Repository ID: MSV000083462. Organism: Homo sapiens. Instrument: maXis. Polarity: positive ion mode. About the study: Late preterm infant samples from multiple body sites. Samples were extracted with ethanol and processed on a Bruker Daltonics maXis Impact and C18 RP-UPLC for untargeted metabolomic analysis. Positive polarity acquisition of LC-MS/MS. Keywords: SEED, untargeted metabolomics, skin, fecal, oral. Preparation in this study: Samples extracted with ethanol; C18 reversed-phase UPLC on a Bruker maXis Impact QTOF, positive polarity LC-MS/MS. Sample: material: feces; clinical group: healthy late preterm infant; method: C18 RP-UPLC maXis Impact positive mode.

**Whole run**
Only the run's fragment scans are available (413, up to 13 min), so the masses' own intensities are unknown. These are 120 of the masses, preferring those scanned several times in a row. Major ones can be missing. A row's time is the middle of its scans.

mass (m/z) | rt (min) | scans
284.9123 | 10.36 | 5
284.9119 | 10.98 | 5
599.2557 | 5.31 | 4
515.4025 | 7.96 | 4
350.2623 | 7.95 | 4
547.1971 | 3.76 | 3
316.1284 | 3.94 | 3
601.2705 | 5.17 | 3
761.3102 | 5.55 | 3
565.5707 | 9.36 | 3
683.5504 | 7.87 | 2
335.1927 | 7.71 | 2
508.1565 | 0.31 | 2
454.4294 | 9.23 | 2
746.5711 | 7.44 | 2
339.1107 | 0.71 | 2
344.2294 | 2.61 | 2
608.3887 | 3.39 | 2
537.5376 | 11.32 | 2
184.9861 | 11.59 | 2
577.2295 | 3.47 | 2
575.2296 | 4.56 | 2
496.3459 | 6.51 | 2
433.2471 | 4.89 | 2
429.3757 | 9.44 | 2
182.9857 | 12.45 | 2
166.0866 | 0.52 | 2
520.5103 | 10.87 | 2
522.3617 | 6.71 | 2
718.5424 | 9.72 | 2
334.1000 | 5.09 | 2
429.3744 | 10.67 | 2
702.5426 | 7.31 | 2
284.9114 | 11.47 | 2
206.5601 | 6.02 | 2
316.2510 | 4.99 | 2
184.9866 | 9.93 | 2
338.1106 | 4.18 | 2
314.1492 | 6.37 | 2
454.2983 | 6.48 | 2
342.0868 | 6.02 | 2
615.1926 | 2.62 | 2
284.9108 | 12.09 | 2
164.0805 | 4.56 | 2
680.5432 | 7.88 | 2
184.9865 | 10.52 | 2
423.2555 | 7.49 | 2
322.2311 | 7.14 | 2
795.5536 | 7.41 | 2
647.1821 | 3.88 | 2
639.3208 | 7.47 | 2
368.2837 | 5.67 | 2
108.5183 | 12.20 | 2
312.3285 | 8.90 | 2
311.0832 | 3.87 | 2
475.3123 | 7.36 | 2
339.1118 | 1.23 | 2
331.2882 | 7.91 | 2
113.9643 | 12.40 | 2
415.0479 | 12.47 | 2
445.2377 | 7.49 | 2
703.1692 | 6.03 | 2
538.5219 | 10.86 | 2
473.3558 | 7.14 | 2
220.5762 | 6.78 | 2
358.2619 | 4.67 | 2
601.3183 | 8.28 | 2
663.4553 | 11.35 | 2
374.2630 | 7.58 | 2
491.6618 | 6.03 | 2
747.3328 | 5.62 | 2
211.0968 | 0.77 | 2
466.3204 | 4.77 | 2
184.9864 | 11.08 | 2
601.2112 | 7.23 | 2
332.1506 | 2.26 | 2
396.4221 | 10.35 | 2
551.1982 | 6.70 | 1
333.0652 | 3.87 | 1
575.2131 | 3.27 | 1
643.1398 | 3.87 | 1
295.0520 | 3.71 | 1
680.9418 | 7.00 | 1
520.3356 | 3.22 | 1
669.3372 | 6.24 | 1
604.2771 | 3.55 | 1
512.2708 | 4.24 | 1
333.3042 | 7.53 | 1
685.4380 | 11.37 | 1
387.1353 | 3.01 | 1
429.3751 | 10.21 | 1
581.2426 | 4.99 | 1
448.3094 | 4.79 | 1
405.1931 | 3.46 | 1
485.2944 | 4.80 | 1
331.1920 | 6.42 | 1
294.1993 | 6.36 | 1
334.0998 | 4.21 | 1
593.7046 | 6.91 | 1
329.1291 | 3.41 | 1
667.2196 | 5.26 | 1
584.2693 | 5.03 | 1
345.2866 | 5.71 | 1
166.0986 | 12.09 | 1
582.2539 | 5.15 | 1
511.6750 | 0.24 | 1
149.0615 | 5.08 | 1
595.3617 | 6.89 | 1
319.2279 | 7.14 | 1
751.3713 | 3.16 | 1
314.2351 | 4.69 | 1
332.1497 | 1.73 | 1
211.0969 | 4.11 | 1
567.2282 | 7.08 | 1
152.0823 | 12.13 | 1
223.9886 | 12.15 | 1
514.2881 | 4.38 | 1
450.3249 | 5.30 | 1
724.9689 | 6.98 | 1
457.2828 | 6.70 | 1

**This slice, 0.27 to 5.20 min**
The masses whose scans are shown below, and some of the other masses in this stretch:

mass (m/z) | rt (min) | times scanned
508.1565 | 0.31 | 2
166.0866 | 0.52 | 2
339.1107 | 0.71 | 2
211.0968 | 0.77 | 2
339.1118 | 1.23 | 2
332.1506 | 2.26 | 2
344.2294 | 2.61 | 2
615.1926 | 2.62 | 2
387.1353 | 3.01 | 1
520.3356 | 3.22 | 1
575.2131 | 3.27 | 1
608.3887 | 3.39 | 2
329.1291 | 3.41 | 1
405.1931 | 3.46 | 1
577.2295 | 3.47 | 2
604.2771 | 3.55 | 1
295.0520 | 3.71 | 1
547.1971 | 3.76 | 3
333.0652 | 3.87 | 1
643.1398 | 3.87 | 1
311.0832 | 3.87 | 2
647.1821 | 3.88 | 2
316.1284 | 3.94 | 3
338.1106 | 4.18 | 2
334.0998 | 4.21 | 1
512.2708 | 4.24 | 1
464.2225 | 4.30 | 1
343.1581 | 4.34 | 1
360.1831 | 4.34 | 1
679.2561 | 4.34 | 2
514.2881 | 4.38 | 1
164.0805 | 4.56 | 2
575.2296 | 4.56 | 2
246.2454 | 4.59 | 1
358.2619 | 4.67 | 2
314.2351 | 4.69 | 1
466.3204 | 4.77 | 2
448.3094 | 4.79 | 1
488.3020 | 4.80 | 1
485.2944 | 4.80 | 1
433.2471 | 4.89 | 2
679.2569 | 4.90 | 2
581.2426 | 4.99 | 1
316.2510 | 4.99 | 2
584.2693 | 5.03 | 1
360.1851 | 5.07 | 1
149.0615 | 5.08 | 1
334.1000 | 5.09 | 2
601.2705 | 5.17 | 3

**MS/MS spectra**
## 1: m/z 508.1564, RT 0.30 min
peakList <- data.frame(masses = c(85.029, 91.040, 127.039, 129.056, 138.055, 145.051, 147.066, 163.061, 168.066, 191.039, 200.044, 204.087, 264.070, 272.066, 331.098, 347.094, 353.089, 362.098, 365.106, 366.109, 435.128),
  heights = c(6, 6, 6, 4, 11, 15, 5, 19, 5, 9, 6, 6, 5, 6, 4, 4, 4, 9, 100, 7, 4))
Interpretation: Formula candidates: C22H26N3O11+, score 0.16.

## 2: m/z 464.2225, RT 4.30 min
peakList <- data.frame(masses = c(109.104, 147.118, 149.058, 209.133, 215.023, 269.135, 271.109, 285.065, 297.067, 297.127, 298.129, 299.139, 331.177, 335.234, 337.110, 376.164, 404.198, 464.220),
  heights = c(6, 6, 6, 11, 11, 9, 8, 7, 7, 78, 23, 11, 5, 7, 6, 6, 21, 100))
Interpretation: Best ion formula, uncertain: C26H30N3O5+. This scan alone may not settle the call. Confidence 0.85.
Annotated peaks:
- m/z 464.220 C26H30N3O5+ (precursor)
- m/z 404.198 C24H26N3O3+ (loss of C2H4O2)
- m/z 376.164 C22H22N3O3+ (loss of C4H8O2)
- m/z 337.110 C20H17O5+
- m/z 299.139 C17H19N2O3+
- m/z 271.109 C15H15N2O3+
- m/z 269.135 C21H17+
- m/z 209.133 C16H17+
- m/z 149.058 C4H9N2O4+
- m/z 147.118 C11H15+

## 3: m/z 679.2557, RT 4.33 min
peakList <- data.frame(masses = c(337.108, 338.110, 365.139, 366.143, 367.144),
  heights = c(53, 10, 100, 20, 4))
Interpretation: Formula candidates: C40H39O10+, score 0.18.

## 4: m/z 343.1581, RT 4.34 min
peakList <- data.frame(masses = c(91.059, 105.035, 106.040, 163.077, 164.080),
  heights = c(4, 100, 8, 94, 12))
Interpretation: [M+H]+ of C20H22O5; best candidate, uncertain: Di(propylene glycol) dibenzoate, CC(COCC(C)OC(=O)c1ccccc1)OC(=O)c1ccccc1. Confidence 0.61. Class: Benzene and substituted derivatives.
Candidates for C20H22O5 [M+H]+, with the chance of each:
- Di(propylene glycol) dibenzoate, CC(COCC(C)OC(=O)c1ccccc1)OC(=O)c1ccccc1: 0.61
- 2-(2-benzoyloxypropoxy)propyl benzoate, CC(COC(=O)c1ccccc1)OCC(C)OC(=O)c1ccccc1: 0.11
- 3-(3-benzoyloxypropoxy)propyl benzoate, O=C(OCCCOCCCOC(=O)c1ccccc1)c1ccccc1: 0.10
- 2-(1-benzoyloxypropan-2-yloxy)propyl benzoate, CC(COC(=O)c1ccccc1)OC(C)COC(=O)c1ccccc1: 0.09
- other: 0.09
Annotated peaks:
- m/z 163.077 C10H11O2+
- m/z 105.035 C7H5O+

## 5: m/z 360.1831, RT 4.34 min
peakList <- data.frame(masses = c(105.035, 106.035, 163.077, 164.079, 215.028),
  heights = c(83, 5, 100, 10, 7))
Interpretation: [M+NH4]+ of C20H22O5; best candidate, uncertain: Di(propylene glycol) dibenzoate, CC(COCC(C)OC(=O)c1ccccc1)OC(=O)c1ccccc1. Confidence 0.63.
Candidates for C20H22O5 [M+NH4]+, with the chance of each:
- Di(propylene glycol) dibenzoate, CC(COCC(C)OC(=O)c1ccccc1)OC(=O)c1ccccc1: 0.63
- 2-(2-benzoyloxypropoxy)propyl benzoate, CC(COC(=O)c1ccccc1)OCC(C)OC(=O)c1ccccc1: 0.14
- 2-(1-benzoyloxypropan-2-yloxy)propyl benzoate, CC(COC(=O)c1ccccc1)OC(C)COC(=O)c1ccccc1: 0.06
- 3-(3-benzoyloxypropoxy)propyl benzoate, O=C(OCCCOCCCOC(=O)c1ccccc1)c1ccccc1: 0.04
- other: 0.13
Annotated peaks:
- m/z 163.077 C10H11O2+
- m/z 105.035 C7H5O+

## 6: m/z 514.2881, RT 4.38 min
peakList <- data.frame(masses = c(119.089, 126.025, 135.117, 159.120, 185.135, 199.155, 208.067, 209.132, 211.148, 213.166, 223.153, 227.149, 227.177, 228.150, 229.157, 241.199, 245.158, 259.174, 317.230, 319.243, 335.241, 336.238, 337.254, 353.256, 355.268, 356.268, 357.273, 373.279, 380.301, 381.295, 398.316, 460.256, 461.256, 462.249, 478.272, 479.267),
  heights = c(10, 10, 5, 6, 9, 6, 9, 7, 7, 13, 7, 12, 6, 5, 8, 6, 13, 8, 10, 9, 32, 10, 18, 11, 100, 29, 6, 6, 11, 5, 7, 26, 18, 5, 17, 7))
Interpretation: Likely formula C26H43NO7S ([M+H]+, ion C26H44NO7S+). Confidence 0.72.
Candidates for C26H43NO7S [M+H]+, with the chance of each:
- 7-oxo-taurodeoxycholate, CC(CCC(=O)NCCS(=O)(=O)O)C1CCC2C3C(=O)CC4CC(O)CCC4(C)C3CC(O)C12C: 0.09
- CC(CCC(=O)NCCS(=O)(=O)O)C1CCC23C4C(CC(O)C12C)C1(C)CCC(O)CC1CC43O: 0.03
- other: 0.88
Annotated peaks:
- m/z 461.256 C23H41O7S+ (loss of C3H3N)
- m/z 460.256 C26H38NO4S+ (loss of 3 H2O)
- m/z 398.316 C23H44NO2S+
- m/z 356.268 C20H38NO2S+
- m/z 337.254 C24H33O+
- m/z 319.243 C24H31+
- m/z 259.174 C14H27O2S+
- m/z 227.149 C13H23OS+
- m/z 213.166 C16H21+
- m/z 211.148 C16H19+
- m/z 208.067 C7H14NO4S+
- m/z 199.155 C12H23S+
- m/z 185.135 C14H17+
- m/z 159.120 C9H19S+
- m/z 135.117 C10H15+
- m/z 126.025 C2H8NO3S+
- m/z 119.089 C6H15S+

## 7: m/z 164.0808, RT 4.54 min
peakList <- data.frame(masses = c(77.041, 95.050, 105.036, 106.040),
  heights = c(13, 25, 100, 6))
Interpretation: The ion is C10H11O2+. The selected precursor is its M+1 isotope peak. Confidence 0.95.

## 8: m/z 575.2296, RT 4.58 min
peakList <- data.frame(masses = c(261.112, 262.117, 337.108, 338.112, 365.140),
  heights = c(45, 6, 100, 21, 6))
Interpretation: Best ion formula, uncertain: C31H36NaO9+. Confidence 0.60.

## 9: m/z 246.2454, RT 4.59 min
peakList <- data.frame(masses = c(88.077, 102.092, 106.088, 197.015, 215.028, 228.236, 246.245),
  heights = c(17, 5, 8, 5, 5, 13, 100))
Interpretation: Best ion formula, uncertain: C14H32NO2+. This scan alone may not settle the call. Confidence 0.81.
Candidates for C14H28O2 [M+NH4]+, with the chance of each:
- Myristic acid, CCCCCCCCCCCCCC(=O)O: 0.27
- other: 0.73
Annotated peaks:
- m/z 246.245 C14H32NO2+ (precursor)
- m/z 228.236 C14H30NO+ (loss of H2O)
- m/z 106.088 C4H12NO2+
- m/z 102.092 C5H12NO+
- m/z 88.077 C4H10NO+

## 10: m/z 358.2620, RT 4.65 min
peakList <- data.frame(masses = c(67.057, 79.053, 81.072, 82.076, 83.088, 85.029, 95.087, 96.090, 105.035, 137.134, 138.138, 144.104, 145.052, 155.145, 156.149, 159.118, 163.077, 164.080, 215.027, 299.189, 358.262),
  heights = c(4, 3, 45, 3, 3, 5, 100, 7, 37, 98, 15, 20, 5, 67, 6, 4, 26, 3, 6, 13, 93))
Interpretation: Likely formula C19H35NO5 ([M+H]+, ion C19H36NO5+). Confidence 0.79.
Annotated peaks:
- m/z 358.262 C19H36NO5+ (precursor)
- m/z 299.189 C16H27O5+ (loss of C3H9N)
- m/z 163.077 C10H11O2+
- m/z 155.145 C10H19O+
- m/z 145.052 C6H9O4+
- m/z 144.104 C7H14NO2+
- m/z 137.134 C10H17+
- m/z 105.035 C7H5O+
- m/z 95.087 C7H11+
- m/z 85.029 C4H5O2+
- m/z 81.072 C6H9+

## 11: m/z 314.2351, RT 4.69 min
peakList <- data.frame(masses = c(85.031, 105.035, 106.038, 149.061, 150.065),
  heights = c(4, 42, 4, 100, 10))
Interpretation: Best ion formula, uncertain: C17H32NO4+. This scan alone may not settle the call. Confidence 0.84.
Annotated peaks:
- m/z 149.061 C9H9O2+
- m/z 105.035 C7H5O+

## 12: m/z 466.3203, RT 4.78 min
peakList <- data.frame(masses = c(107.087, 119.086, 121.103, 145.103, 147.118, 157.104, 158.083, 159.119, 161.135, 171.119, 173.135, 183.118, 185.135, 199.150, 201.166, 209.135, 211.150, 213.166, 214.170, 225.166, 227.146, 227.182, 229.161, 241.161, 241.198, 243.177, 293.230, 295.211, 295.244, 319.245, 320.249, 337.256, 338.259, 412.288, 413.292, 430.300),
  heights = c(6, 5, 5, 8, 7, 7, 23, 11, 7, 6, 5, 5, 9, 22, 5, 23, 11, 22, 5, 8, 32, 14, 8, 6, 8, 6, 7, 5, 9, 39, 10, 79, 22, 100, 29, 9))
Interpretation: C26H43NO6, seen as [M+H]+. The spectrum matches glycocholic acid, CC(CCC(=O)NCC(=O)O)C1CCC2C3C(O)CC4CC(O)CCC4(C)C3CC(O)C12C (MSI level 2).
Annotated peaks:
- m/z 412.288 C26H38NO3+ (loss of 3 H2O)
- m/z 337.256 C24H33O+
- m/z 319.245 C24H31+
- m/z 241.198 C18H25+
- m/z 229.161 C16H21O+
- m/z 227.182 C17H23+
- m/z 227.146 C16H19O+
- m/z 225.166 C17H21+
- m/z 213.166 C16H21+
- m/z 211.150 C16H19+
- m/z 209.135 C16H17+
- m/z 201.166 C15H21+
- m/z 199.150 C15H19+
- m/z 185.135 C14H17+
- m/z 183.118 C14H15+
- m/z 173.135 C13H17+
- m/z 171.119 C13H15+
- m/z 161.135 C12H17+
- m/z 159.119 C12H15+
- m/z 158.083 C7H12NO3+
- m/z 157.104 C12H13+
- m/z 147.118 C11H15+
- m/z 145.103 C11H13+
- m/z 121.103 C9H13+
- m/z 119.086 C9H11+
- m/z 107.087 C8H11+

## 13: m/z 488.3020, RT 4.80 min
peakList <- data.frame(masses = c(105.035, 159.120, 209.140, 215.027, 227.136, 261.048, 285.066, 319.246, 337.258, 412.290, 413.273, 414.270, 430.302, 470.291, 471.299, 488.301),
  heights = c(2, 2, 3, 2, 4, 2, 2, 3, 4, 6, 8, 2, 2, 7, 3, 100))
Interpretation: Comes out with scan 12, and together they fit one molecule, C26H43NO6, as [M+H]+ there and [M+Na]+ here. [M+Na]+ of C26H43NO6; best candidate, uncertain: glycocholic acid, CC(CCC(=O)NCC(=O)O)C1CCC2C3C(O)CC4CC(O)CCC4(C)C3CC(O)C12C. Confidence 0.55.
Candidates for C26H43NO6 [M+Na]+, with the chance of each:
- glycocholic acid, CC(CCC(=O)NCC(=O)O)C1CCC2C3C(O)CC4CC(O)CCC4(C)C3CC(O)C12C: 0.55
- CC(CCC(=O)NCC(=O)O)C1CCC2C3CC(O)C4CC(O)CCC4(C)C3CC(O)C12C: 0.04
- other: 0.41
Annotated peaks:
- m/z 488.301 C26H43NNaO6+ (precursor)
- m/z 470.291 C26H41NNaO5+ (loss of H2O)
- m/z 430.302 C26H40NO4+
- m/z 414.270 C25H36NO4+
- m/z 209.140 C9H21O5+
- m/z 105.035 C7H5O+

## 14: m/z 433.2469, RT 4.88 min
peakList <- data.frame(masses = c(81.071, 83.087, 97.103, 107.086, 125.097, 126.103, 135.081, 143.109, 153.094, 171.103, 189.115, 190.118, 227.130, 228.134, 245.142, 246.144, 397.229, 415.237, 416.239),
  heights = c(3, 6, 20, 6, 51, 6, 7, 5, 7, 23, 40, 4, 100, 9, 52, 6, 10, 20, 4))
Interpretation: Probably not a sample metabolite as such: magnesium adduct ion, MgC18H39N3O5S+. Confidence 0.54.

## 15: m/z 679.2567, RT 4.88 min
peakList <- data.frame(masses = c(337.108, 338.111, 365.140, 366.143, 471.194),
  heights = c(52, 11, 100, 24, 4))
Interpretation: Formula candidates: C33H43O15+, score 0.32; C31H44NaO15+, score 0.10; C28H43N2O17+, score 0.09.

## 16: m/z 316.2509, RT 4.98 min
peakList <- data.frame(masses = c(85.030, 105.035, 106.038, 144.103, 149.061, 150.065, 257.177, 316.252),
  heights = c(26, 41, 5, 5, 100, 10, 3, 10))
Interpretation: Best ion formula, uncertain: C17H34NO4+. Confidence 0.69.
Annotated peaks:
- m/z 316.252 C17H34NO4+ (precursor)
- m/z 149.061 C9H9O2+
- m/z 144.103 C7H14NO2+
- m/z 105.035 C7H5O+
- m/z 85.030 C4H5O2+

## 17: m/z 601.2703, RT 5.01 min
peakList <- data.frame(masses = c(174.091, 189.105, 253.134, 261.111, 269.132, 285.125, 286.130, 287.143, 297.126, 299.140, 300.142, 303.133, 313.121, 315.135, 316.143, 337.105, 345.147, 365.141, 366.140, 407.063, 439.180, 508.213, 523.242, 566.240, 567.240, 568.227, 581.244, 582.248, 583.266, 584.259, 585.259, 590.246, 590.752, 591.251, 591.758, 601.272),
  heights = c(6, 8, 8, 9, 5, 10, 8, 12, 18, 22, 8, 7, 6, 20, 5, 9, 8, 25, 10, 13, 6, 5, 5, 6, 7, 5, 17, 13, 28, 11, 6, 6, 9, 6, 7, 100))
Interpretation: Likely formula C33H36N4O7 ([M+H]+, ion C33H37N4O7+). Confidence 0.89. Class: Tetrapyrroles and derivatives. This scan alone may not settle the call.
Annotated peaks:
- m/z 601.272 C33H37N4O7+ (precursor)
- m/z 583.266 C33H35N4O6+ (loss of H2O)
- m/z 407.063 C19H11N4O7+
- m/z 337.105 C15H17N2O7+
- m/z 286.130 C13H20NO6+
- m/z 261.111 C10H17N2O6+
- m/z 189.105 C11H13N2O+

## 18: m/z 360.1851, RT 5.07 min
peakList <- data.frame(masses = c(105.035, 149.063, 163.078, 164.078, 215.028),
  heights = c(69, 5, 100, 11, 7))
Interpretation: [M+NH4]+ of C20H22O5; best candidate, uncertain: Di(propylene glycol) dibenzoate, CC(COCC(C)OC(=O)c1ccccc1)OC(=O)c1ccccc1. Confidence 0.63.
Candidates for C20H22O5 [M+NH4]+, with the chance of each:
- Di(propylene glycol) dibenzoate, CC(COCC(C)OC(=O)c1ccccc1)OC(=O)c1ccccc1: 0.63
- 2-(2-benzoyloxypropoxy)propyl benzoate, CC(COC(=O)c1ccccc1)OCC(C)OC(=O)c1ccccc1: 0.14
- 2-(1-benzoyloxypropan-2-yloxy)propyl benzoate, CC(COC(=O)c1ccccc1)OC(C)COC(=O)c1ccccc1: 0.06
- 3-(3-benzoyloxypropoxy)propyl benzoate, O=C(OCCCOCCCOC(=O)c1ccccc1)c1ccccc1: 0.04
- other: 0.13
Annotated peaks:
- m/z 163.078 C10H11O2+
- m/z 149.063 C9H9O2+
- m/z 105.035 C7H5O+

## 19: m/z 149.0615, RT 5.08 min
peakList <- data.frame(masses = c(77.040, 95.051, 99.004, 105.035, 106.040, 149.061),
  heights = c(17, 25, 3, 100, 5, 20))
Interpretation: Best ion formula, uncertain: C9H9O2+. This scan alone may not settle the call. Confidence 0.78.
Candidates, with the chance of each:
- 2-Hydroxyethyl benzoate, O=C(OCCO)c1ccccc1 as [M+H-H2O]+: 0.17
- Vinyl benzoate, C=COC(=O)c1ccccc1 as [M+H]+: 0.12
- other: 0.71
Annotated peaks:
- m/z 149.061 C9H9O2+ (precursor)
- m/z 105.035 C7H5O+ (loss of C2H4O)
- m/z 95.051 C6H7O+ (loss of C3H2O)
- m/z 77.040 C6H5+ (loss of C3H4O2)

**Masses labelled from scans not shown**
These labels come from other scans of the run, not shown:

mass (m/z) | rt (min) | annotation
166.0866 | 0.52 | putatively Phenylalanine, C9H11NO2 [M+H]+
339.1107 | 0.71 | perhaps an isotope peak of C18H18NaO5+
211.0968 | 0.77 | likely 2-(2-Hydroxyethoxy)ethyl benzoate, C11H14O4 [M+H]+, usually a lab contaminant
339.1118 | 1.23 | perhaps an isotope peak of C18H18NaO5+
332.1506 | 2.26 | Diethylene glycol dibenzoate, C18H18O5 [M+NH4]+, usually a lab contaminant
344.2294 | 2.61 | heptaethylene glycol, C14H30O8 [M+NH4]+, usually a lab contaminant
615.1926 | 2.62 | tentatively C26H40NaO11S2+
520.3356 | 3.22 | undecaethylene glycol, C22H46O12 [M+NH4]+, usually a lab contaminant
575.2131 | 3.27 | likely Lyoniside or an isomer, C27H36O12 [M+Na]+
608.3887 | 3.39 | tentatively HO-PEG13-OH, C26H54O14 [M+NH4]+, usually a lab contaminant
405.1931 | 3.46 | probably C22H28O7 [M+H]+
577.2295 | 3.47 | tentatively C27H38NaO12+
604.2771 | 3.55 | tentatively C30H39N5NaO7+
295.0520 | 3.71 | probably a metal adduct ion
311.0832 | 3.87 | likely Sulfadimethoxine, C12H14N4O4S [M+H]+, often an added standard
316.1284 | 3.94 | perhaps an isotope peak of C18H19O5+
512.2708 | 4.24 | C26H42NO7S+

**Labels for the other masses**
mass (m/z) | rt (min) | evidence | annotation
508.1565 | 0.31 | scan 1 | not assigned
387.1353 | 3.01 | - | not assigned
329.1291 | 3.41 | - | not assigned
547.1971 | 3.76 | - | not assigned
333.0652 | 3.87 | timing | probably [M+Na]+ of the molecule that gives 311.0832 (likely Sulfadimethoxine), often an added standard
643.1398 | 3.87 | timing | probably [2M+Na]+ of the molecule that gives 311.0832 (likely Sulfadimethoxine), often an added standard
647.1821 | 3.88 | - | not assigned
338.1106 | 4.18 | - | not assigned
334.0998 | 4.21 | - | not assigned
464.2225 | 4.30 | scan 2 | tentatively C26H30N3O5+
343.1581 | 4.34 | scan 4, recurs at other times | tentatively Di(propylene glycol) dibenzoate, C20H22O5 [M+H]+, usually a lab contaminant (perhaps background, or a peak's tail)
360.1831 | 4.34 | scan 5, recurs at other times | tentatively Di(propylene glycol) dibenzoate, C20H22O5 [M+NH4]+, usually a lab contaminant (perhaps background, or a peak's tail)
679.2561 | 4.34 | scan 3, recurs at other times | not assigned (perhaps background, or a peak's tail)
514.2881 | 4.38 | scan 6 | probably C26H43NO7S [M+H]+
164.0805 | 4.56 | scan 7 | perhaps an isotope peak of C10H11O2+
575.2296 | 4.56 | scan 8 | tentatively C31H36NaO9+
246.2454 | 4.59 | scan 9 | tentatively C14H32NO2+
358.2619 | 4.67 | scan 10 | probably C19H35NO5 [M+H]+
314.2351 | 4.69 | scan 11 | tentatively C17H32NO4+
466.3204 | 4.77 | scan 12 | putatively glycocholic acid, C26H43NO6 [M+H]+
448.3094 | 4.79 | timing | probably [M+H-H2O]+ of the molecule that gives 466.3204 (putatively glycocholic acid)
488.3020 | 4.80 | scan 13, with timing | probably [M+Na]+ of the molecule that gives 466.3204 (putatively glycocholic acid)
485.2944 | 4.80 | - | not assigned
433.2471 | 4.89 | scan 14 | probably a magnesium adduct ion
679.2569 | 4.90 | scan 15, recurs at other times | not assigned (perhaps background, or a peak's tail)
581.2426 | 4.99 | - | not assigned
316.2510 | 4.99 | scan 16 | tentatively C17H34NO4+
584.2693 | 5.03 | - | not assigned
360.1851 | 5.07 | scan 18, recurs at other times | tentatively Di(propylene glycol) dibenzoate, C20H22O5 [M+NH4]+, usually a lab contaminant (perhaps background, or a peak's tail)
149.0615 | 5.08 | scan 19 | tentatively C9H9O2+
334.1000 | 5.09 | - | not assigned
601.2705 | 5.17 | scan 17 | probably C33H36N4O7 [M+H]+

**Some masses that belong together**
- At 3.87 min, 3 masses probably come from one molecule, likely Sulfadimethoxine (C12H14N4O4S), often an added standard: 311.0832 [M+H]+, 333.0652 [M+Na]+ and 643.1398 [2M+Na]+.
- At 4.77 min, 3 masses probably come from one molecule, putatively glycocholic acid (C26H43NO6): 466.3204 [M+H]+, 488.3020 [M+Na]+ and 448.3094 [M+H-H2O]+.